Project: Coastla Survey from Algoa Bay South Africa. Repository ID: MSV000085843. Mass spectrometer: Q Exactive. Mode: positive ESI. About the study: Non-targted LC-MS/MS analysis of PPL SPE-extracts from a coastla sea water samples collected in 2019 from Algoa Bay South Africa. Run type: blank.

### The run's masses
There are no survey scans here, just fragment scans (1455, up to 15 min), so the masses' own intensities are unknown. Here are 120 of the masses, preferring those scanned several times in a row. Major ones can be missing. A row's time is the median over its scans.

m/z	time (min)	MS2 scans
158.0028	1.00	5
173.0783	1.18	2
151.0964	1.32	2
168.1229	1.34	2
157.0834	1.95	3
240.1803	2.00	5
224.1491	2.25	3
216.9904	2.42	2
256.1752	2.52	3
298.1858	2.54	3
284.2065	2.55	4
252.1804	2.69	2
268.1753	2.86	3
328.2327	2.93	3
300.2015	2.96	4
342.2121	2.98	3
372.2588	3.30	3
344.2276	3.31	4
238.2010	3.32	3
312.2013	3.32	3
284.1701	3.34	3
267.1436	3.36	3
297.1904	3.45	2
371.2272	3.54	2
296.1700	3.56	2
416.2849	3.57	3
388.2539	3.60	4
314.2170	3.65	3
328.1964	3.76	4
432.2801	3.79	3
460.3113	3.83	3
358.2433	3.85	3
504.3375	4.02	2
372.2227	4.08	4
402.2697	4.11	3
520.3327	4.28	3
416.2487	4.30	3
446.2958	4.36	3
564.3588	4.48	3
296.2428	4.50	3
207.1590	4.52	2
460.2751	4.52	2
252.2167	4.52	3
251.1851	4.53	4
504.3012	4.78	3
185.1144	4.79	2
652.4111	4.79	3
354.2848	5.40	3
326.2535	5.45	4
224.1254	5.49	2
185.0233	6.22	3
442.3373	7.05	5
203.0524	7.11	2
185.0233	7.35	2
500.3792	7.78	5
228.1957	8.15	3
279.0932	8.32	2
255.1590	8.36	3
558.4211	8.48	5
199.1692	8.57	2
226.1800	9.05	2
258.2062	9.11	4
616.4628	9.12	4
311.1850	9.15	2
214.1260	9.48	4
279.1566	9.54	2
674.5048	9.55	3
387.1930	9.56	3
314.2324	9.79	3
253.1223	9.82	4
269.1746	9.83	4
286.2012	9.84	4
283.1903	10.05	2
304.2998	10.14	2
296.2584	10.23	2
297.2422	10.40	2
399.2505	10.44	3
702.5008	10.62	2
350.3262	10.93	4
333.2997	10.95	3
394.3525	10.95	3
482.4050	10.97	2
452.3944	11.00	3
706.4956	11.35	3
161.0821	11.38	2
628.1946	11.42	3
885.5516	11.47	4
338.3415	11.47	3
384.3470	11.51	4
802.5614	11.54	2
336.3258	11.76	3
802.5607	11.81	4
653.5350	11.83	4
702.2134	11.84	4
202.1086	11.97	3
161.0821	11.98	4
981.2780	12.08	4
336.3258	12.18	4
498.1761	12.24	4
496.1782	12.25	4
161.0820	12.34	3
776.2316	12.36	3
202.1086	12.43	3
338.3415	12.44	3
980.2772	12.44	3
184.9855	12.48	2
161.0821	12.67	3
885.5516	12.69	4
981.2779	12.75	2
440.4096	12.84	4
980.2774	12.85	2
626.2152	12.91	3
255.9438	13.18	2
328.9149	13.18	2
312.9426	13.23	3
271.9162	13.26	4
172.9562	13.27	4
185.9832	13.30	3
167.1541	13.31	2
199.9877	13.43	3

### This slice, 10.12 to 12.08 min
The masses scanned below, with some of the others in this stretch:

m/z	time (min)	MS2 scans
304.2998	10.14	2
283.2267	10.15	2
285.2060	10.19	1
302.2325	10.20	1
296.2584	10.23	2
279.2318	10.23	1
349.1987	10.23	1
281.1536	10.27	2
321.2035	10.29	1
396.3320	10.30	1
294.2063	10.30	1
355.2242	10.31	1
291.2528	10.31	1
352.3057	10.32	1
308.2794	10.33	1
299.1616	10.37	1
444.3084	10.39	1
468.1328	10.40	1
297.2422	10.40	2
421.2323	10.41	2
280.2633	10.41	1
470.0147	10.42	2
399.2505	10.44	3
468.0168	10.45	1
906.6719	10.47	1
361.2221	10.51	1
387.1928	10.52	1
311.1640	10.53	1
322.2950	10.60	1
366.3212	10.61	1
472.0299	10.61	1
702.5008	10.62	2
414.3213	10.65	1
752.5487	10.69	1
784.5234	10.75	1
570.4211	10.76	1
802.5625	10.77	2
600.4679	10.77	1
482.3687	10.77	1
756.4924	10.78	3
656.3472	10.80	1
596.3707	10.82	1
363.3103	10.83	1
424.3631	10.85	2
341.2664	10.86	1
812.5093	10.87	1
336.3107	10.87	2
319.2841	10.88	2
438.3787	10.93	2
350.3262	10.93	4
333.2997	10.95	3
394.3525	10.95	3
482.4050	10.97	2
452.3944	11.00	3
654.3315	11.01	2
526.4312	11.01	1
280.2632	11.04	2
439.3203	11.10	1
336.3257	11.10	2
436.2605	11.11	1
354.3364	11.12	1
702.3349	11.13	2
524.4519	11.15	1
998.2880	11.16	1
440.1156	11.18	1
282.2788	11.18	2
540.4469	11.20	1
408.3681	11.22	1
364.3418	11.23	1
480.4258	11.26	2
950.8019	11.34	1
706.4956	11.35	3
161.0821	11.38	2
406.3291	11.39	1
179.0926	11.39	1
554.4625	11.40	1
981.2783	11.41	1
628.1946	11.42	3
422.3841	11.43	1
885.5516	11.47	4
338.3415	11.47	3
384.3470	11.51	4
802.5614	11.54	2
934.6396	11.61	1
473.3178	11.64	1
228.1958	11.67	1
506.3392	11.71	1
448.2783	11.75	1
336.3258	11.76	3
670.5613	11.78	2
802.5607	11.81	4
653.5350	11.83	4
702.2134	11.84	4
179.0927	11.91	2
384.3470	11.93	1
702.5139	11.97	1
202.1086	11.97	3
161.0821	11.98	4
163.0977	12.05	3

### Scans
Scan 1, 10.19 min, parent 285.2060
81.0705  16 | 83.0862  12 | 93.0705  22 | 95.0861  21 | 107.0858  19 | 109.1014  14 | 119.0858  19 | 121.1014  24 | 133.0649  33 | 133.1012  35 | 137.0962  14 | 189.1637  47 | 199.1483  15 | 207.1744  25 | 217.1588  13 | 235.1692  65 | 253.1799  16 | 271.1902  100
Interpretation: Ion C16H29O4+, likely [M+H]+ of C16H28O4; structure open.
Assigned peaks: 253.1799 = C15H25O3+ (loss of CH4O); 235.1692 = C15H23O2+; 217.1588 = C15H21O+; 207.1744 = C14H23O+ (loss of C2H6O3); 199.1483 = C15H19+; 189.1637 = C14H21+; 137.0962 = C9H13O+; 133.1012 = C10H13+; 133.0649 = C9H9O+; 121.1014 = C9H13+; 119.0858 = C9H11+; 109.1014 = C8H13+; 107.0858 = C8H11+; 95.0861 = C7H11+; 93.0705 = C7H9+; 83.0862 = C6H11+; 81.0705 = C6H9+

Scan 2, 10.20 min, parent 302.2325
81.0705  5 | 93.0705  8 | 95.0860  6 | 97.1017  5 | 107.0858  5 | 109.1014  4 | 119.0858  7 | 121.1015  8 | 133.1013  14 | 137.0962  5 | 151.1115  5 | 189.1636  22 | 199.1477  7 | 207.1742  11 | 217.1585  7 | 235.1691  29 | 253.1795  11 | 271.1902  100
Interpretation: Appears at about the same time as scan 1, and together they fit one molecule, C16H28O4, as [M+H]+ there and [M+NH4]+ here. So this ion is probably C16H32NO4+.

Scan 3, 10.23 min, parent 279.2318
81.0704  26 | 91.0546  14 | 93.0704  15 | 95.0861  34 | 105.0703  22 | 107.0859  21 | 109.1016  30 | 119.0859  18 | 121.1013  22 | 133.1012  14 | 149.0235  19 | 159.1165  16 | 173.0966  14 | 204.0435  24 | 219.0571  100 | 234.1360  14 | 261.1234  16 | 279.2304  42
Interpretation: Composition C18H31O2+; not identified further.

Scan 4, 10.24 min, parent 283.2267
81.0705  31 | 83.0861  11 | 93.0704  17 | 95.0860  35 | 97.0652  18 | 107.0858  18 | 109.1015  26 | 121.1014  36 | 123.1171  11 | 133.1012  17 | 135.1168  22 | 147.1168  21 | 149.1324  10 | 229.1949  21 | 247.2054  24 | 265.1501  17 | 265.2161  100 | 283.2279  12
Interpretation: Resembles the [M+H]+ spectrum of FA 18:2;O (m/z 297.2424); the precursor differs by -CH2. (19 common, 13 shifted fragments) Likely C17H30O3, observed as [M+H]+. The formula is firmer than the structure.
Assigned peaks: 283.2279 = precursor; 265.2161 = C17H29O2+ (loss of H2O); 229.1949 = C17H25+ (loss of 3 H2O); 149.1324 = C11H17+; 147.1168 = C11H15+; 135.1168 = C10H15+; 133.1012 = C10H13+; 123.1171 = C9H15+; 121.1014 = C9H13+; 109.1015 = C8H13+; 107.0858 = C8H11+; 97.0652 = C6H9O+; 95.0860 = C7H11+; 93.0704 = C7H9+; 83.0861 = C6H11+; 81.0705 = C6H9+

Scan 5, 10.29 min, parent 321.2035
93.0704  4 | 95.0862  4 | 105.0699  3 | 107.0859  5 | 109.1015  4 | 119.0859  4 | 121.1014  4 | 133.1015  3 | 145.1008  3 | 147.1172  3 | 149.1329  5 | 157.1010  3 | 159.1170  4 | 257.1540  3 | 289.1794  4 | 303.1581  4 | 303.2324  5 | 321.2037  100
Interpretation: Ion formula probably C17H30NaO4+. Another ion of the same compound would help confirm this.
Assigned peaks: 321.2037 = precursor; 159.1170 = C12H15+; 157.1010 = C12H13+; 149.1329 = C11H17+; 147.1172 = C11H15+; 145.1008 = C11H13+; 133.1015 = C10H13+; 121.1014 = C9H13+; 119.0859 = C9H11+; 109.1015 = C8H13+; 107.0859 = C8H11+; 105.0699 = C8H9+; 95.0862 = C7H11+; 93.0704 = C7H9+

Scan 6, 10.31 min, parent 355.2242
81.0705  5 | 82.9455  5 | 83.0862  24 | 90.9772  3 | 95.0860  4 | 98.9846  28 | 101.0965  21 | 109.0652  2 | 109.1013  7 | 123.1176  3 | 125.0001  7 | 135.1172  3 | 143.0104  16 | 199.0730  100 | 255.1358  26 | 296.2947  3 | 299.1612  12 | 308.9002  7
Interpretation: Ion C16H36O6P+, likely [M+H]+ of C16H35O6P; structure open.
Ranked candidates for C16H35O6P [M+H]+: 0.22 CCCCOCCOP(=O)(OCCCC)OCCOCCCC (in silico); 0.78 not listed
Assigned peaks: 255.1358 = C10H24O5P+; 199.0730 = C6H16O5P+; 143.0104 = C2H8O5P+; 125.0001 = C2H6O4P+; 109.1013 = C8H13+; 101.0965 = C6H13O+; 98.9846 = H4O4P+; 83.0862 = C6H11+; 81.0705 = C6H9+

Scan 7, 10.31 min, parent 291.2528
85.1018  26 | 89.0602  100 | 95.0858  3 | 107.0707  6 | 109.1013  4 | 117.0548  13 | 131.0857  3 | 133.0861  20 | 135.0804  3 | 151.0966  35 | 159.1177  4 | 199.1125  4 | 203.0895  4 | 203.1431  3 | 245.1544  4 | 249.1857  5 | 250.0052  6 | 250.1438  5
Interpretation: Ion C16H35O4+, likely [M+H]+ of C16H34O4; structure open. Likely class: Organooxygen compounds.
Assigned peaks: 151.0966 = C6H15O4+; 117.0548 = C5H9O3+; 107.0707 = C4H11O3+; 85.1018 = C6H13+

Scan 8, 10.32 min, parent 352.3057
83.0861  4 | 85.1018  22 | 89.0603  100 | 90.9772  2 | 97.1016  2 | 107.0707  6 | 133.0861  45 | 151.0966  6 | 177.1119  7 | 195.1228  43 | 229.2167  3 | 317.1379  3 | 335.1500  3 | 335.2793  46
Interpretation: Ion C18H42NO5+, likely [M+NH4]+ of C18H38O5; structure open. Likely class: Organooxygen compounds.
Ranked candidates for C18H38O5 [M+NH4]+: 0.37 2-[2-[2-(2-decoxyethoxy)ethoxy]ethoxy]ethanol, CCCCCCCCCCOCCOCCOCCOCCO; 0.05 2-[2-[2-[2-(8-methylnonoxy)ethoxy]ethoxy]ethoxy]ethanol, CC(C)CCCCCCCOCCOCCOCCOCCO; 0.58 not listed
Assigned peaks: 335.2793 = C18H39O5+ (loss of NH3); 195.1228 = C8H19O5+; 151.0966 = C6H15O4+; 107.0707 = C4H11O3+; 85.1018 = C6H13+; 83.0861 = C6H11+

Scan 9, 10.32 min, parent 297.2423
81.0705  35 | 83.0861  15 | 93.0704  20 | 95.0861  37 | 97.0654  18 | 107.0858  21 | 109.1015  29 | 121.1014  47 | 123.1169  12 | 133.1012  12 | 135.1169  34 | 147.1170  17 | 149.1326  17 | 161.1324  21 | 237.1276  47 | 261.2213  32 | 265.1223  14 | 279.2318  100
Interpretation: Composition C18H33O3+; not identified further.
Assigned peaks: 279.2318 = C18H31O2+ (loss of H2O); 261.2213 = C18H29O+ (loss of 2 H2O); 161.1324 = C12H17+; 149.1326 = C11H17+; 147.1170 = C11H15+; 135.1169 = C10H15+; 133.1012 = C10H13+; 123.1169 = C9H15+; 121.1014 = C9H13+; 109.1015 = C8H13+; 107.0858 = C8H11+; 97.0654 = C6H9O+; 95.0861 = C7H11+; 93.0704 = C7H9+; 83.0861 = C6H11+; 81.0705 = C6H9+

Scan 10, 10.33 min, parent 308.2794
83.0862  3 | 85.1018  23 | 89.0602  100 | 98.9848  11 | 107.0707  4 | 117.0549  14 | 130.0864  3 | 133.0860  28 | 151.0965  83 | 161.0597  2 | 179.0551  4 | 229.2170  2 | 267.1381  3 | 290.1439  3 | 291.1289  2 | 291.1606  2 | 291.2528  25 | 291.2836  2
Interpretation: Elutes with scan 7, and together they fit one molecule, C16H34O4, as [M+H]+ there and [M+NH4]+ here. [M+NH4]+ of C16H34O4; a weak lead is 2-[2-(2-decoxyethoxy)ethoxy]ethanol, CCCCCCCCCCOCCOCCOCCO or something close to it.
Assigned peaks: 151.0965 = C6H15O4+; 117.0549 = C5H9O3+; 107.0707 = C4H11O3+; 85.1018 = C6H13+

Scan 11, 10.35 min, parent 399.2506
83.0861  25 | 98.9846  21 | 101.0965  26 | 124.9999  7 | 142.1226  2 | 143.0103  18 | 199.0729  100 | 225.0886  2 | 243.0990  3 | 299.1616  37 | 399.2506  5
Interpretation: Composition C18H40O7P+; not identified further. Likely class: Organic phosphoric acids and derivatives.
Assigned peaks: 399.2506 = precursor; 199.0729 = C6H16O5P+; 143.0103 = C2H8O5P+; 124.9999 = C2H6O4P+; 101.0965 = C6H13O+; 98.9846 = H4O4P+; 83.0861 = C6H11+

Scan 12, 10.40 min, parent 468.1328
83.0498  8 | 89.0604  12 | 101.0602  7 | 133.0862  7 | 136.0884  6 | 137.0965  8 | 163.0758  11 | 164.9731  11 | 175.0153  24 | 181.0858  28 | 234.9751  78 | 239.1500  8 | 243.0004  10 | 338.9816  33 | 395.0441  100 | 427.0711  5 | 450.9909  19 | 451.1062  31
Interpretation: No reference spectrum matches. No confident formula. By mass alone: 137.0965 C9H13O+, 133.0862 C6H13O3+, 101.0602 C5H9O2+, 89.0604 C4H9O2+, 83.0498 C5H7O+.

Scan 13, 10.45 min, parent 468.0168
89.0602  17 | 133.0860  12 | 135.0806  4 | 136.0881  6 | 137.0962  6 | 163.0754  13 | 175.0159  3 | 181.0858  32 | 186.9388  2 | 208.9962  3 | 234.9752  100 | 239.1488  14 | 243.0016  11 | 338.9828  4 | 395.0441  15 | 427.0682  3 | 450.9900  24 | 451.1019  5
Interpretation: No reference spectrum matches. No confident formula. By mass alone: 137.0962 C9H13O+, 133.0860 C6H13O3+, 89.0602 C4H9O2+. Often a marker: 89.0602 (polyethylene glycol unit); isomers are possible.

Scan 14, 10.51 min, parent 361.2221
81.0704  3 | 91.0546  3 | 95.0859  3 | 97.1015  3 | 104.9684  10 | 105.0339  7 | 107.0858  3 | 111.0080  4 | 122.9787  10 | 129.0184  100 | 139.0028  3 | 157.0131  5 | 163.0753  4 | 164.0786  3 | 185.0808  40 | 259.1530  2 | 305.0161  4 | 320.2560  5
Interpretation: Likely Tributyl citrate, CCCCOC(=O)CC(O)(CC(=O)OCCCC)C(=O)OCCCC (C18H32O7, [M+H]+). Likely class: Carboxylic acids and derivatives.
Ranked candidates for C18H32O7 [M+H]+: 0.73 Tributyl citrate, CCCCOC(=O)CC(O)(CC(=O)OCCCC)C(=O)OCCCC; 0.06 tris(2-methylpropyl) 2-hydroxypropane-1,2,3-tricarboxylate, CC(C)COC(=O)CC(O)(CC(=O)OCC(C)C)C(=O)OCC(C)C; 0.05 dibutyl 2-(1-butylperoxyethenyl)-2-hydroxybutanedioate, C=C(OOCCCC)C(O)(CC(=O)OCCCC)C(=O)OCCCC; 0.16 not listed
Assigned peaks: 185.0808 = C9H13O4+; 163.0753 = C10H11O2+; 157.0131 = C6H5O5+; 129.0184 = C5H5O4+; 111.0080 = C5H3O3+; 105.0339 = C7H5O+

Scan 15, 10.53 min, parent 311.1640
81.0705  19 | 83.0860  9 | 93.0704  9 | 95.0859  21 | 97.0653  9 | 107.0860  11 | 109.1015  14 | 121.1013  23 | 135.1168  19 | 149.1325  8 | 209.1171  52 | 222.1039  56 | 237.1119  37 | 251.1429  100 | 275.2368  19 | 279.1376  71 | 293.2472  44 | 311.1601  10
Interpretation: Composition C20H23O3+; not identified further.
Assigned peaks: 251.1429 = C18H19O+ (loss of C2H4O2); 222.1039 = C16H14O+•; 209.1171 = C12H17O3+; 149.1325 = C11H17+; 135.1168 = C10H15+; 121.1013 = C9H13+; 109.1015 = C8H13+; 107.0860 = C8H11+; 97.0653 = C6H9O+; 95.0859 = C7H11+; 93.0704 = C7H9+; 83.0860 = C6H11+; 81.0705 = C6H9+

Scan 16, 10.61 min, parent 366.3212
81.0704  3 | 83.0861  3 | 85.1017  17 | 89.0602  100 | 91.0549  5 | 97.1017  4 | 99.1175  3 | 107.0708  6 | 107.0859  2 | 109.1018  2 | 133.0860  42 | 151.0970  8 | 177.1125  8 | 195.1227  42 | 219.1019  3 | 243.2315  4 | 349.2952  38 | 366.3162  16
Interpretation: Ion C19H44NO5+, likely [M+NH4]+ of C19H40O5; structure open. Likely class: Organooxygen compounds.
Ranked candidates for C19H40O5 [M+NH4]+: 0.49 2-[2-[2-(2-undecoxyethoxy)ethoxy]ethoxy]ethanol, CCCCCCCCCCCOCCOCCOCCOCCO; 0.51 not listed
Assigned peaks: 349.2952 = C19H41O5+ (loss of NH3); 195.1227 = C8H19O5+; 151.0970 = C6H15O4+; 107.0708 = C4H11O3+; 91.0549 = C7H7+; 85.1017 = C6H13+

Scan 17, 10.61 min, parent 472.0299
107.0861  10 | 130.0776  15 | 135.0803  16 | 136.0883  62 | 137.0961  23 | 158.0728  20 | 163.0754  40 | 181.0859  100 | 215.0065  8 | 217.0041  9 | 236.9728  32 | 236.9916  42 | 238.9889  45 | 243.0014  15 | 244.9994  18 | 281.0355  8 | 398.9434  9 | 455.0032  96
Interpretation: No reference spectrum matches. No confident formula. By mass alone: 137.0961 C9H13O+, 107.0861 C8H11+.

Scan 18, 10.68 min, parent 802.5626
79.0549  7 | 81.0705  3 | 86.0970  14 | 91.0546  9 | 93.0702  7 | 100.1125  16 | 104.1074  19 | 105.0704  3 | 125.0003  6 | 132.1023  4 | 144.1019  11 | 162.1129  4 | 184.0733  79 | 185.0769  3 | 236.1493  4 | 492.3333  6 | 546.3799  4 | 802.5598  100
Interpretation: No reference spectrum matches. No confident formula. By mass alone: 144.1019 C7H14NO2+, 104.1074 C5H14NO+, 100.1125 C6H14N+, 93.0702 C7H9+, 91.0546 C7H7+, 86.0970 C5H12N+, 79.0549 C6H7+. Often a marker: 104.1074 (choline); isomers are possible.

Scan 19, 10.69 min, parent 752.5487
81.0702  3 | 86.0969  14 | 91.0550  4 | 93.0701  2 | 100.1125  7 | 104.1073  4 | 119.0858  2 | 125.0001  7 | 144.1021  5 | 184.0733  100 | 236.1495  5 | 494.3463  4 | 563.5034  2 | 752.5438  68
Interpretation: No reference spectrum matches. No confident formula. By mass alone: 100.1125 C6H14N+, 86.0969 C5H12N+.

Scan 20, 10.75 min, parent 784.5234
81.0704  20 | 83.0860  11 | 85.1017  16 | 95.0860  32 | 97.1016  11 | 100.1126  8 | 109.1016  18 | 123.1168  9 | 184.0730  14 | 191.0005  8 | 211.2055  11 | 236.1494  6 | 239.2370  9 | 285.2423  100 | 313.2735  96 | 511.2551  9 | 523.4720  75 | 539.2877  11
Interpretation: [M+NH4]+ of SQDG 14:0_16:0, C39H74O12S (rule-based lipid annotation). Branching and the place of the chain on the backbone are not determined.
Assigned peaks: 239.2370 = C16H31O+; 236.1494 = C10H22NO5+; 211.2055 = C14H27O+; 123.1168 = C9H15+; 109.1016 = C8H13+; 100.1126 = C6H14N+; 97.1016 = C7H13+; 95.0860 = C7H11+; 85.1017 = C6H13+; 83.0860 = C6H11+; 81.0704 = C6H9+

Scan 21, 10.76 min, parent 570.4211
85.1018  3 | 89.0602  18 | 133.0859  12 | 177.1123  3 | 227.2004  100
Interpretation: [M+NH4]+ of C28H56O10; probably CCCCCCCCCCCC(=O)OCCOCCOCCOCCOCCOCCOCCOCCO or a near isomer. Likely class: Fatty Acyls.
Assigned peaks: 227.2004 = C14H27O2+; 133.0859 = C6H13O3+; 89.0602 = C4H9O2+

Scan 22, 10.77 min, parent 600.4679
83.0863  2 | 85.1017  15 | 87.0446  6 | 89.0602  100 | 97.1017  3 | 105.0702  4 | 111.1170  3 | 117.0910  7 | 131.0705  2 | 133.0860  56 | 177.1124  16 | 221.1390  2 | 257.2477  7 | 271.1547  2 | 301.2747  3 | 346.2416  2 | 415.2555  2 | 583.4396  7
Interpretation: Ion C30H66NO10+, likely [M+NH4]+ of C30H62O10; structure open. Likely class: Organooxygen compounds.
Ranked candidates for C30H62O10 [M+NH4]+: 0.51 CCCCCCCCCCOCC(C)OCC(C)OCCOCCOCCOCCOCCOCCOCCO; 0.03 Polidocanol, CCCCCCCCCCCCOCCOCCOCCOCCOCCOCCOCCOCCOCCO; 0.46 not listed
Assigned peaks: 257.2477 = C16H33O2+; 177.1124 = C8H17O4+; 133.0860 = C6H13O3+; 117.0910 = C6H13O2+; 105.0702 = C8H9+; 89.0602 = C4H9O2+; 87.0446 = C4H7O2+; 85.1017 = C6H13+

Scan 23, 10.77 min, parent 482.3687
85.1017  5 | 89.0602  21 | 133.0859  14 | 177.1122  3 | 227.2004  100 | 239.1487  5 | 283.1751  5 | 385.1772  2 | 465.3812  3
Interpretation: Ion C24H52NO8+, likely [M+NH4]+ of C24H48O8; structure open.
Ranked candidates for C24H48O8 [M+NH4]+: 0.47 CCCCCCCCCCCC(=O)OCCOCCOCCOCCOCCOCCO; 0.53 not listed
Assigned peaks: 283.1751 = C12H27O7+; 239.1487 = C10H23O6+; 227.2004 = C14H27O2+; 133.0859 = C6H13O3+; 89.0602 = C4H9O2+; 85.1017 = C6H13+

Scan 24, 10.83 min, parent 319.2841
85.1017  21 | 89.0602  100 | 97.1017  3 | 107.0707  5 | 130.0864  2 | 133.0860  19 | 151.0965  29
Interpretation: Tentative: Triethylene Glycol Monododecyl Ether (C18H38O4, [M+H]+), C(CO)OCCOCCOCCCCCCCCCCCC, or a close isomer. Chain isomers are possible.
Assigned peaks: 151.0965 = C6H15O4+; 107.0707 = C4H11O3+; 97.1017 = C7H13+; 85.1017 = C6H13+

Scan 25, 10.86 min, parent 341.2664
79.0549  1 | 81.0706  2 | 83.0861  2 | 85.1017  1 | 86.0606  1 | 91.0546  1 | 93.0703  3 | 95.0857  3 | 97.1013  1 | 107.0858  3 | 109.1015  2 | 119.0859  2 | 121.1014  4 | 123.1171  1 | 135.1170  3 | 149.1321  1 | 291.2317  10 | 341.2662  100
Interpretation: Appears at about the same time as scan 24, and together they fit one molecule, C18H38O4, as [M+H]+ there and [M+Na]+ here. So this ion is probably C18H38NaO4+.
Assigned peaks: 341.2662 = precursor; 149.1321 = C11H17+; 135.1170 = C10H15+; 123.1171 = C9H15+; 121.1014 = C9H13+; 119.0859 = C9H11+; 109.1015 = C8H13+; 107.0858 = C8H11+; 97.1013 = C7H13+; 95.0857 = C7H11+; 93.0703 = C7H9+; 91.0546 = C7H7+; 85.1017 = C6H13+; 83.0861 = C6H11+; 81.0706 = C6H9+; 79.0549 = C6H7+

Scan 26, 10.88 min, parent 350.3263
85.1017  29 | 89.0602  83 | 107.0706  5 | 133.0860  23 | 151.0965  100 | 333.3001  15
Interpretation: [M+NH4]+ of C19H40O4; a weak lead is 2-[2-(2-tridecoxyethoxy)ethoxy]ethanol, CCCCCCCCCCCCCOCCOCCOCCO or something close to it.
Assigned peaks: 333.3001 = C19H41O4+ (loss of NH3); 151.0965 = C6H15O4+; 107.0706 = C4H11O3+; 85.1017 = C6H13+

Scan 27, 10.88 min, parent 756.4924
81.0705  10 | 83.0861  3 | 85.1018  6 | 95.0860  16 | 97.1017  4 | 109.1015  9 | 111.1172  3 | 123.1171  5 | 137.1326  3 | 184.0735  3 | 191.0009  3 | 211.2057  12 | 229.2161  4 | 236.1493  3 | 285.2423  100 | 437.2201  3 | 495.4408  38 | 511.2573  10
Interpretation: SQDG 14:0_14:0, C37H70O12S, [M+NH4]+; sulfoquinovosyldiacylglycerol by its class-specific fragments.
Assigned peaks: 511.2573 = C23H43O10S+; 285.2423 = C17H33O3+; 211.2057 = C14H27O+; 123.1171 = C9H15+; 109.1015 = C8H13+; 95.0860 = C7H11+; 85.1018 = C6H13+; 81.0705 = C6H9+

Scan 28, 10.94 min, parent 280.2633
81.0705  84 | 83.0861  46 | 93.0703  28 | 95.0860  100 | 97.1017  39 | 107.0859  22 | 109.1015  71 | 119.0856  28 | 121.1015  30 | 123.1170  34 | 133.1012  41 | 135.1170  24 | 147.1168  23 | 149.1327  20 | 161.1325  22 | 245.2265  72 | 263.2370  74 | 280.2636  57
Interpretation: Composition C18H34NO+; not identified further. Likely class: Fatty Acyls.
Assigned peaks: 280.2636 = precursor; 263.2370 = C18H31O+ (loss of NH3); 245.2265 = C18H29+ (loss of H2O + NH3); 149.1327 = C11H17+; 147.1168 = C11H15+; 135.1170 = C10H15+; 133.1012 = C10H13+; 123.1170 = C9H15+; 121.1015 = C9H13+; 119.0856 = C9H11+; 109.1015 = C8H13+; 107.0859 = C8H11+; 97.1017 = C7H13+; 95.0860 = C7H11+; 93.0703 = C7H9+; 83.0861 = C6H11+; 81.0705 = C6H9+

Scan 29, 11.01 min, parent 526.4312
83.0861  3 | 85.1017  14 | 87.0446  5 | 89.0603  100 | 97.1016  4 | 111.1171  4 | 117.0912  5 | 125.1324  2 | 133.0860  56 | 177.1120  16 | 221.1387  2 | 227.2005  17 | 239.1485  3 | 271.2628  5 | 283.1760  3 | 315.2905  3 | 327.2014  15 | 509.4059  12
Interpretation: Ion C27H60NO8+, likely [M+NH4]+ of C27H56O8; structure open. Likely class: Organooxygen compounds.
Ranked candidates for C27H56O8 [M+NH4]+: 0.45 CCCCCCCCCCCCCOCCOCCOCCOCCOCCOCCOCCO; 0.06 CC(C)CCCCCCCCCCOCCOCCOCCOCCOCCOCCOCCO; 0.49 not listed
Assigned peaks: 509.4059 = C27H57O8+ (loss of NH3); 327.2014 = C14H31O8+; 227.2005 = C14H27O2+; 117.0912 = C6H13O2+; 97.1016 = C7H13+; 87.0446 = C4H7O2+; 85.1017 = C6H13+

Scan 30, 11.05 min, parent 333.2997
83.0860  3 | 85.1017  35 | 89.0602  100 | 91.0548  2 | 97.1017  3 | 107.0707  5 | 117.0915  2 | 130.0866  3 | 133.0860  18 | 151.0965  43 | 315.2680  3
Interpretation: Comes out with scan 26, and the two masses fit one molecule, C19H40O4, as [M+NH4]+ there and [M+H]+ here. So this ion is probably C19H41O4+.
Assigned peaks: 151.0965 = C6H15O4+; 107.0707 = C4H11O3+; 85.1017 = C6H13+

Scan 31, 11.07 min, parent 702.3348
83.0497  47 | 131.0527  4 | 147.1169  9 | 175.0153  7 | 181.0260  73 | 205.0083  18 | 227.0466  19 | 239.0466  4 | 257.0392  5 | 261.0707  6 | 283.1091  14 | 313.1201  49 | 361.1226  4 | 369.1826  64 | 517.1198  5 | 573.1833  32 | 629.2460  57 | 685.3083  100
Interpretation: Level 4: C41H47F3N3O2S+.
Assigned peaks: 685.3083 = C41H44F3N2O2S+ (loss of NH3); 629.2460 = C37H36F3N2O2S+ (loss of C4H11N); 573.1833 = C33H28F3N2O2S+; 517.1198 = C29H20F3N2O2S+; 361.1226 = C26H17O2+; 181.0260 = C10H4F3+; 175.0153 = C3H6F3N2OS+; 147.1169 = C11H15+; 131.0527 = C6H11OS+; 83.0497 = C5H7O+

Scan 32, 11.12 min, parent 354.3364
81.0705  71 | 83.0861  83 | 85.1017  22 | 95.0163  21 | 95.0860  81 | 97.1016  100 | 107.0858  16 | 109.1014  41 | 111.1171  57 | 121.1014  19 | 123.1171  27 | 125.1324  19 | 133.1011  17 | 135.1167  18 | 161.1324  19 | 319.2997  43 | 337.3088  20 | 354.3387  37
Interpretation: Composition C22H44NO2+; not identified further.
Assigned peaks: 354.3387 = precursor; 319.2997 = C22H39O+ (loss of H2O + NH3); 161.1324 = C12H17+; 135.1167 = C10H15+; 133.1011 = C10H13+; 125.1324 = C9H17+; 123.1171 = C9H15+; 121.1014 = C9H13+; 111.1171 = C8H15+; 109.1014 = C8H13+; 107.0858 = C8H11+; 97.1016 = C7H13+; 95.0860 = C7H11+; 85.1017 = C6H13+; 83.0861 = C6H11+; 81.0705 = C6H9+

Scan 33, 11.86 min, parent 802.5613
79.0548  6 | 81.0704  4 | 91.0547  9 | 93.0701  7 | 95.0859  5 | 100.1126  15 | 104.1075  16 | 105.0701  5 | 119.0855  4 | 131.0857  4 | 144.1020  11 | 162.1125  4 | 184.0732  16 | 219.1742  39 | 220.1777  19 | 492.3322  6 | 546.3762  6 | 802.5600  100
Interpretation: DGTS or DGTA betaine lipid; DGTS 40:11; C50H75NO7; [M+H]+.
Assigned peaks: 802.5600 = precursor; 492.3322 = C28H46NO6+; 219.1742 = C15H23O+; 162.1125 = C7H16NO3+; 144.1020 = C7H14NO2+; 131.0857 = C10H11+; 119.0855 = C9H11+; 105.0701 = C8H9+; 100.1126 = C6H14N+; 95.0859 = C7H11+; 93.0701 = C7H9+; 91.0547 = C7H7+; 81.0704 = C6H9+; 79.0548 = C6H7+

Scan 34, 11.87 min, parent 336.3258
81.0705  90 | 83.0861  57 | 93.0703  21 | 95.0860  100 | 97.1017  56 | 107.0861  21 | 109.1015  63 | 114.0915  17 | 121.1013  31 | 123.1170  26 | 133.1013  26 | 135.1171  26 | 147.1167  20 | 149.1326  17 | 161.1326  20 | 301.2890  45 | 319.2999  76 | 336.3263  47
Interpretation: Ion C22H42NO+, likely [M+H]+ of C22H41NO; structure open.
Assigned peaks: 336.3263 = precursor; 319.2999 = C22H39O+ (loss of NH3); 301.2890 = C22H37+ (loss of H2O + NH3); 161.1326 = C12H17+; 149.1326 = C11H17+; 147.1167 = C11H15+; 135.1171 = C10H15+; 133.1013 = C10H13+; 123.1170 = C9H15+; 121.1013 = C9H13+; 114.0915 = C6H12NO+; 109.1015 = C8H13+; 107.0861 = C8H11+; 97.1017 = C7H13+; 95.0860 = C7H11+; 93.0703 = C7H9+; 83.0861 = C6H11+; 81.0705 = C6H9+

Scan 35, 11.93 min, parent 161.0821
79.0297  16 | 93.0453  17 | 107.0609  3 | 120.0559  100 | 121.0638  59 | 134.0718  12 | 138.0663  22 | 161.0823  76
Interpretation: Composition C8H9N4+; not identified further.
Assigned peaks: 161.0823 = precursor; 134.0718 = C7H8N3+ (loss of HCN); 121.0638 = C6H7N3+•; 120.0559 = C6H6N3+ (loss of C2H3N); 93.0453 = C5H5N2+ (loss of C3H4N2); 79.0297 = C4H3N2+ (loss of C4H6N2)

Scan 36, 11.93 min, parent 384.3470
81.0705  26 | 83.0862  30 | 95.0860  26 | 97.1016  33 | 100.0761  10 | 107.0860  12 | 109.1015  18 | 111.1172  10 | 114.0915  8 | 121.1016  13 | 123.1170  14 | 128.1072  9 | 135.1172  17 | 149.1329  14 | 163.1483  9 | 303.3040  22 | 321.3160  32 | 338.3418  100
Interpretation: Ion C23H46NO3+, likely [M+H]+ of C23H45NO3; structure open.
Ranked candidates for C23H45NO3 [M+H]+: 0.14 23-amino-23-oxotricosanoic acid, NC(=O)CCCCCCCCCCCCCCCCCCCCCC(=O)O; 0.86 not listed
Assigned peaks: 338.3418 = C22H44NO+ (loss of CH2O2); 321.3160 = C22H41O+ (loss of CH5NO2); 163.1483 = C12H19+; 149.1329 = C11H17+; 135.1172 = C10H15+; 128.1072 = C7H14NO+; 123.1170 = C9H15+; 121.1016 = C9H13+; 114.0915 = C6H12NO+; 111.1172 = C8H15+; 109.1015 = C8H13+; 107.0860 = C8H11+; 100.0761 = C5H10NO+; 97.1016 = C7H13+; 95.0860 = C7H11+; 83.0862 = C6H11+; 81.0705 = C6H9+

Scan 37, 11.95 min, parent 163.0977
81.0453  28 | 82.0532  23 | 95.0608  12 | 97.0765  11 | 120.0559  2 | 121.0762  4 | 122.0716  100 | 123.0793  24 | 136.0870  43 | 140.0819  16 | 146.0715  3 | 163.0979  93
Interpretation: Composition C8H11N4+; not identified further.
Assigned peaks: 163.0979 = precursor; 136.0870 = C7H10N3+ (loss of HCN); 123.0793 = C6H9N3+•; 122.0716 = C6H8N3+ (loss of C2H3N); 121.0762 = C7H9N2+ (loss of CH2N2); 97.0765 = C5H9N2+ (loss of C3H2N2); 95.0608 = C5H7N2+ (loss of C3H4N2); 81.0453 = C4H5N2+ (loss of C4H6N2)

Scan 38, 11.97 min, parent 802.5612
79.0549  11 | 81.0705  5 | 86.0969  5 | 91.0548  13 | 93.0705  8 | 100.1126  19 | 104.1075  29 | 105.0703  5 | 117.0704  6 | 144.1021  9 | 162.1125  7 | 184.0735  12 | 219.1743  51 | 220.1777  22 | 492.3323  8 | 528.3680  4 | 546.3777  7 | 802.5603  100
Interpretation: [M+H]+ of DGTS 40:11, C50H75NO7 (rule-based lipid annotation).
Assigned peaks: 802.5603 = precursor; 492.3323 = C28H46NO6+; 219.1743 = C15H23O+; 162.1125 = C7H16NO3+; 144.1021 = C7H14NO2+; 117.0704 = C9H9+; 105.0703 = C8H9+; 100.1126 = C6H14N+; 93.0705 = C7H9+; 91.0548 = C7H7+; 81.0705 = C6H9+; 79.0549 = C6H7+

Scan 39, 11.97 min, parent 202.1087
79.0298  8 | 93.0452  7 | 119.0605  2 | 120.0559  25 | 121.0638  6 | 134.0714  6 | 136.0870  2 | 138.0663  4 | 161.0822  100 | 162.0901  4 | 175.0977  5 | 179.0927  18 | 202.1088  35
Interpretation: Composition C10H12N5+; not identified further.
Assigned peaks: 202.1088 = precursor; 175.0977 = C9H11N4+ (loss of HCN); 161.0822 = C8H9N4+ (loss of C2H3N); 134.0714 = C7H8N3+ (loss of C3H4N2); 120.0559 = C6H6N3+ (loss of C4H6N2); 93.0452 = C5H5N2+; 79.0298 = C4H3N2+

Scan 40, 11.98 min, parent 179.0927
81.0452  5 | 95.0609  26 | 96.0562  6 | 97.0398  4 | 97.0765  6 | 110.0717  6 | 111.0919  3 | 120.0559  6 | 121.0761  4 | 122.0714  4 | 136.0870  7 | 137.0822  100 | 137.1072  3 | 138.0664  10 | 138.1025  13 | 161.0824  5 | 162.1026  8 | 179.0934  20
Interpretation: Composition C8H11N4O+; not identified further.
Assigned peaks: 179.0934 = precursor; 161.0824 = C8H9N4+ (loss of H2O); 138.0664 = C6H8N3O+ (loss of C2H3N); 137.0822 = C6H9N4+ (loss of C2H2O); 136.0870 = C7H10N3+ (loss of HNCO); 120.0559 = C6H6N3+ (loss of C2H5NO); 110.0717 = C5H8N3+ (loss of C3H3NO); 97.0765 = C5H9N2+ (loss of C3H2N2O); 97.0398 = C4H5N2O+ (loss of C4H6N2); 96.0562 = C4H6N3+ (loss of C4H5NO); 95.0609 = C5H7N2+ (loss of C3H4N2O); 81.0452 = C4H5N2+ (loss of C4H6N2O)

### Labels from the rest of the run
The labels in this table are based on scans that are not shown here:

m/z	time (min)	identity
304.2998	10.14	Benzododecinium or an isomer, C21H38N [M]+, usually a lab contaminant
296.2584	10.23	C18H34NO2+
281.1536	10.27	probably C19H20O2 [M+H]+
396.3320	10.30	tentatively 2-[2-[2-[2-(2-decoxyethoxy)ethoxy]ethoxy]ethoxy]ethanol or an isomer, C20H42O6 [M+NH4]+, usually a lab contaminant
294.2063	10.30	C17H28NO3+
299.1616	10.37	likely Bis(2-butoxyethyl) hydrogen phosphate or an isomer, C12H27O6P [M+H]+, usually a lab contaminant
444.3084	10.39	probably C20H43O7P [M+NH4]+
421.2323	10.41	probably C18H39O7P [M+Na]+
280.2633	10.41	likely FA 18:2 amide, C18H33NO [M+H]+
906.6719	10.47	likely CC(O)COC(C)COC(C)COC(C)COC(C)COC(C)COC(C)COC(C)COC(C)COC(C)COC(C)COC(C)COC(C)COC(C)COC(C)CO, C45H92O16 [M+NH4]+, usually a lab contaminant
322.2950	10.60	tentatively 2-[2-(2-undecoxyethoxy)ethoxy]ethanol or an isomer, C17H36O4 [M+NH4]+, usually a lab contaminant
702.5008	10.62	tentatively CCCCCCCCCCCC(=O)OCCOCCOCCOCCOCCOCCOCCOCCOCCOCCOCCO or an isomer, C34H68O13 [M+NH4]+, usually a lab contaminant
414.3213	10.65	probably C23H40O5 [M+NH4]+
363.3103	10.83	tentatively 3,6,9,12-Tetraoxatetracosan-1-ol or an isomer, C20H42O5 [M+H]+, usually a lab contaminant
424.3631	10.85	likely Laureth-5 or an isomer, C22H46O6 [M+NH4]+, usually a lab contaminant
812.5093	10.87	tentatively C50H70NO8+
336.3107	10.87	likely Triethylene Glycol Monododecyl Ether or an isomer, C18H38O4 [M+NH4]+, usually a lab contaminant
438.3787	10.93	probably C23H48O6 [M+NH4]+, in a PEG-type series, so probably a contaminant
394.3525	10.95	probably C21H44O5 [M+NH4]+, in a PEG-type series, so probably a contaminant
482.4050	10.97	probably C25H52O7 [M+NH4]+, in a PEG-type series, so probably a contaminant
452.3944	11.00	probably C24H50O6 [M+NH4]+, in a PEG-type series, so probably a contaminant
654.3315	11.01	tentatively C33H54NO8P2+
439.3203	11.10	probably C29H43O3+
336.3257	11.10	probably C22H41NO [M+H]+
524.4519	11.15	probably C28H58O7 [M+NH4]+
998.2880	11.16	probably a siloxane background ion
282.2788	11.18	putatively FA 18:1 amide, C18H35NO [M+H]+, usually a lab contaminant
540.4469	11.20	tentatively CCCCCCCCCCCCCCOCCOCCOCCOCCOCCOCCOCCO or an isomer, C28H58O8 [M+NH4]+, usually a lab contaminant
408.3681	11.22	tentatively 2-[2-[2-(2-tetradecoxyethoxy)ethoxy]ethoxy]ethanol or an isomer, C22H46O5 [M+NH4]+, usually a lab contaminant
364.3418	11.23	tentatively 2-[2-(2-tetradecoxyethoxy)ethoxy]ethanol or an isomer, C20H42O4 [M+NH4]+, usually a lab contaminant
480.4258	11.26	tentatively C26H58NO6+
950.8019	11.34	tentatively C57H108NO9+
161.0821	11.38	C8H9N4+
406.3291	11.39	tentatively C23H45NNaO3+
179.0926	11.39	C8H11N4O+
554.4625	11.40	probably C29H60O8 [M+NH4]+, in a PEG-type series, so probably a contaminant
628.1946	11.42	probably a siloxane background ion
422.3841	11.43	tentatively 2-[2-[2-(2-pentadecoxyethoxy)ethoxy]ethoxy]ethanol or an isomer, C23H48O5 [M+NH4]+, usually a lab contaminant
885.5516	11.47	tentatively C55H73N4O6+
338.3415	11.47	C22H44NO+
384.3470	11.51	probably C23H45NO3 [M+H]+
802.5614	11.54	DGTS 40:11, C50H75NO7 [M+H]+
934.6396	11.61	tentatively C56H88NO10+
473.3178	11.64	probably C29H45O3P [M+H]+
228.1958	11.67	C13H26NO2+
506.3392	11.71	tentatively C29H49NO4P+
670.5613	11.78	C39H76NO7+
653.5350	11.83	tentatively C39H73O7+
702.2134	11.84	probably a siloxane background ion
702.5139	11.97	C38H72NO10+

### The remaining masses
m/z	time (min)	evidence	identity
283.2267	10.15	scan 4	probably C17H30O3 [M+H]+
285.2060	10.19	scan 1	probably C16H28O4 [M+H]+
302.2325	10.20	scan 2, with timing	probably [M+NH4]+ of the molecule that gives 285.2060 (C16H28O4)
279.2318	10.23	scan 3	probably C18H31O2+
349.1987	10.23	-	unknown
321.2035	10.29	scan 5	tentatively C17H30NaO4+
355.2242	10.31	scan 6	probably C16H35O6P [M+H]+
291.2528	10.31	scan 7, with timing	probably [M+H]+ of the molecule that gives 308.2794 (tentatively 2-[2-(2-decoxyethoxy)ethoxy]ethanol or an isomer), usually a lab contaminant
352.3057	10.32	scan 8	probably C18H38O5 [M+NH4]+
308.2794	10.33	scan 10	tentatively 2-[2-(2-decoxyethoxy)ethoxy]ethanol or an isomer, C16H34O4 [M+NH4]+, usually a lab contaminant
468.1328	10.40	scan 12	unknown
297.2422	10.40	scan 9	C18H33O3+
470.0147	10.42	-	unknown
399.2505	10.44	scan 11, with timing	probably [M+H]+ of the molecule that gives 421.2323 (C18H39O7P)
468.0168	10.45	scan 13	unknown
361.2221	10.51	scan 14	likely Tributyl citrate, C18H32O7 [M+H]+, usually a lab contaminant
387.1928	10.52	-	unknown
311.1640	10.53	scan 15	C20H23O3+
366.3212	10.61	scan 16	probably C19H40O5 [M+NH4]+
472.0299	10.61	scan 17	unknown
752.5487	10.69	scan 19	unknown
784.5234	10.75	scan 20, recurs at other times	SQDG 14:0_16:0, C39H74O12S [M+NH4]+ (perhaps background, or a peak's tail)
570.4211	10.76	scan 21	likely CCCCCCCCCCCC(=O)OCCOCCOCCOCCOCCOCCOCCOCCO or an isomer, C28H56O10 [M+NH4]+, usually a lab contaminant
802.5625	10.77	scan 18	unknown
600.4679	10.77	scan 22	probably C30H62O10 [M+NH4]+, in a PEG-type series, so probably a contaminant
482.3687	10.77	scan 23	probably C24H48O8 [M+NH4]+
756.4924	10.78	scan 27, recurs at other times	SQDG 14:0_14:0, C37H70O12S [M+NH4]+ (perhaps background, or a peak's tail)
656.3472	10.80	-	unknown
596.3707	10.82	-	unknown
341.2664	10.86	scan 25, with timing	probably [M+Na]+ of the molecule that gives 336.3107 (likely Triethylene Glycol Monododecyl Ether or an isomer), usually a lab contaminant
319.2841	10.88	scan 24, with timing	probably [M+H]+ of the molecule that gives 336.3107 (likely Triethylene Glycol Monododecyl Ether or an isomer), usually a lab contaminant
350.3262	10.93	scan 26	tentatively 2-[2-(2-tridecoxyethoxy)ethoxy]ethanol or an isomer, C19H40O4 [M+NH4]+, usually a lab contaminant
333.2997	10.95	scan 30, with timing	probably [M+H]+ of the molecule that gives 350.3262 (tentatively 2-[2-(2-tridecoxyethoxy)ethoxy]ethanol or an isomer), usually a lab contaminant
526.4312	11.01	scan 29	probably C27H56O8 [M+NH4]+, in a PEG-type series, so probably a contaminant
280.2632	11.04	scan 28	C18H34NO+
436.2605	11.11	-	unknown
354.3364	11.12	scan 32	C22H44NO2+
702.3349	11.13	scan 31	C41H47F3N3O2S+
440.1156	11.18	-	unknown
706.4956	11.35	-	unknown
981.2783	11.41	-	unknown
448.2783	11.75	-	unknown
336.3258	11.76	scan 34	probably C22H41NO [M+H]+
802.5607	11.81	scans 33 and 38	DGTS 40:11, C50H75NO7 [M+H]+
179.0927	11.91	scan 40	C8H11N4O+
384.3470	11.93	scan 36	probably C23H45NO3 [M+H]+
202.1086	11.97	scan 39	C10H12N5+
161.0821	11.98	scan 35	C8H9N4+
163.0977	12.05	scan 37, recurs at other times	C8H11N4+ (perhaps background, or a peak's tail)

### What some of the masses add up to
- At 10.19 min, 2 masses probably come from one molecule, C16H28O4: 285.2060 [M+H]+ and 302.2325 [M+NH4]+.
- At 10.33 min, 2 masses probably come from one molecule, tentatively 2-[2-(2-decoxyethoxy)ethoxy]ethanol or an isomer (C16H34O4), usually a lab contaminant: 308.2794 [M+NH4]+ and 291.2528 [M+H]+.
- At 10.41 min, 2 masses probably come from one molecule, C18H39O7P: 421.2323 [M+Na]+ and 399.2505 [M+H]+.
- At 10.87 min, 3 masses probably come from one molecule, likely Triethylene Glycol Monododecyl Ether or an isomer (C18H38O4), usually a lab contaminant: 336.3107 [M+NH4]+, 319.2841 [M+H]+ and 341.2664 [M+Na]+.
- At 10.93 min, 2 masses probably come from one molecule, tentatively 2-[2-(2-tridecoxyethoxy)ethoxy]ethanol or an isomer (C19H40O4), usually a lab contaminant: 350.3262 [M+NH4]+ and 333.2997 [M+H]+.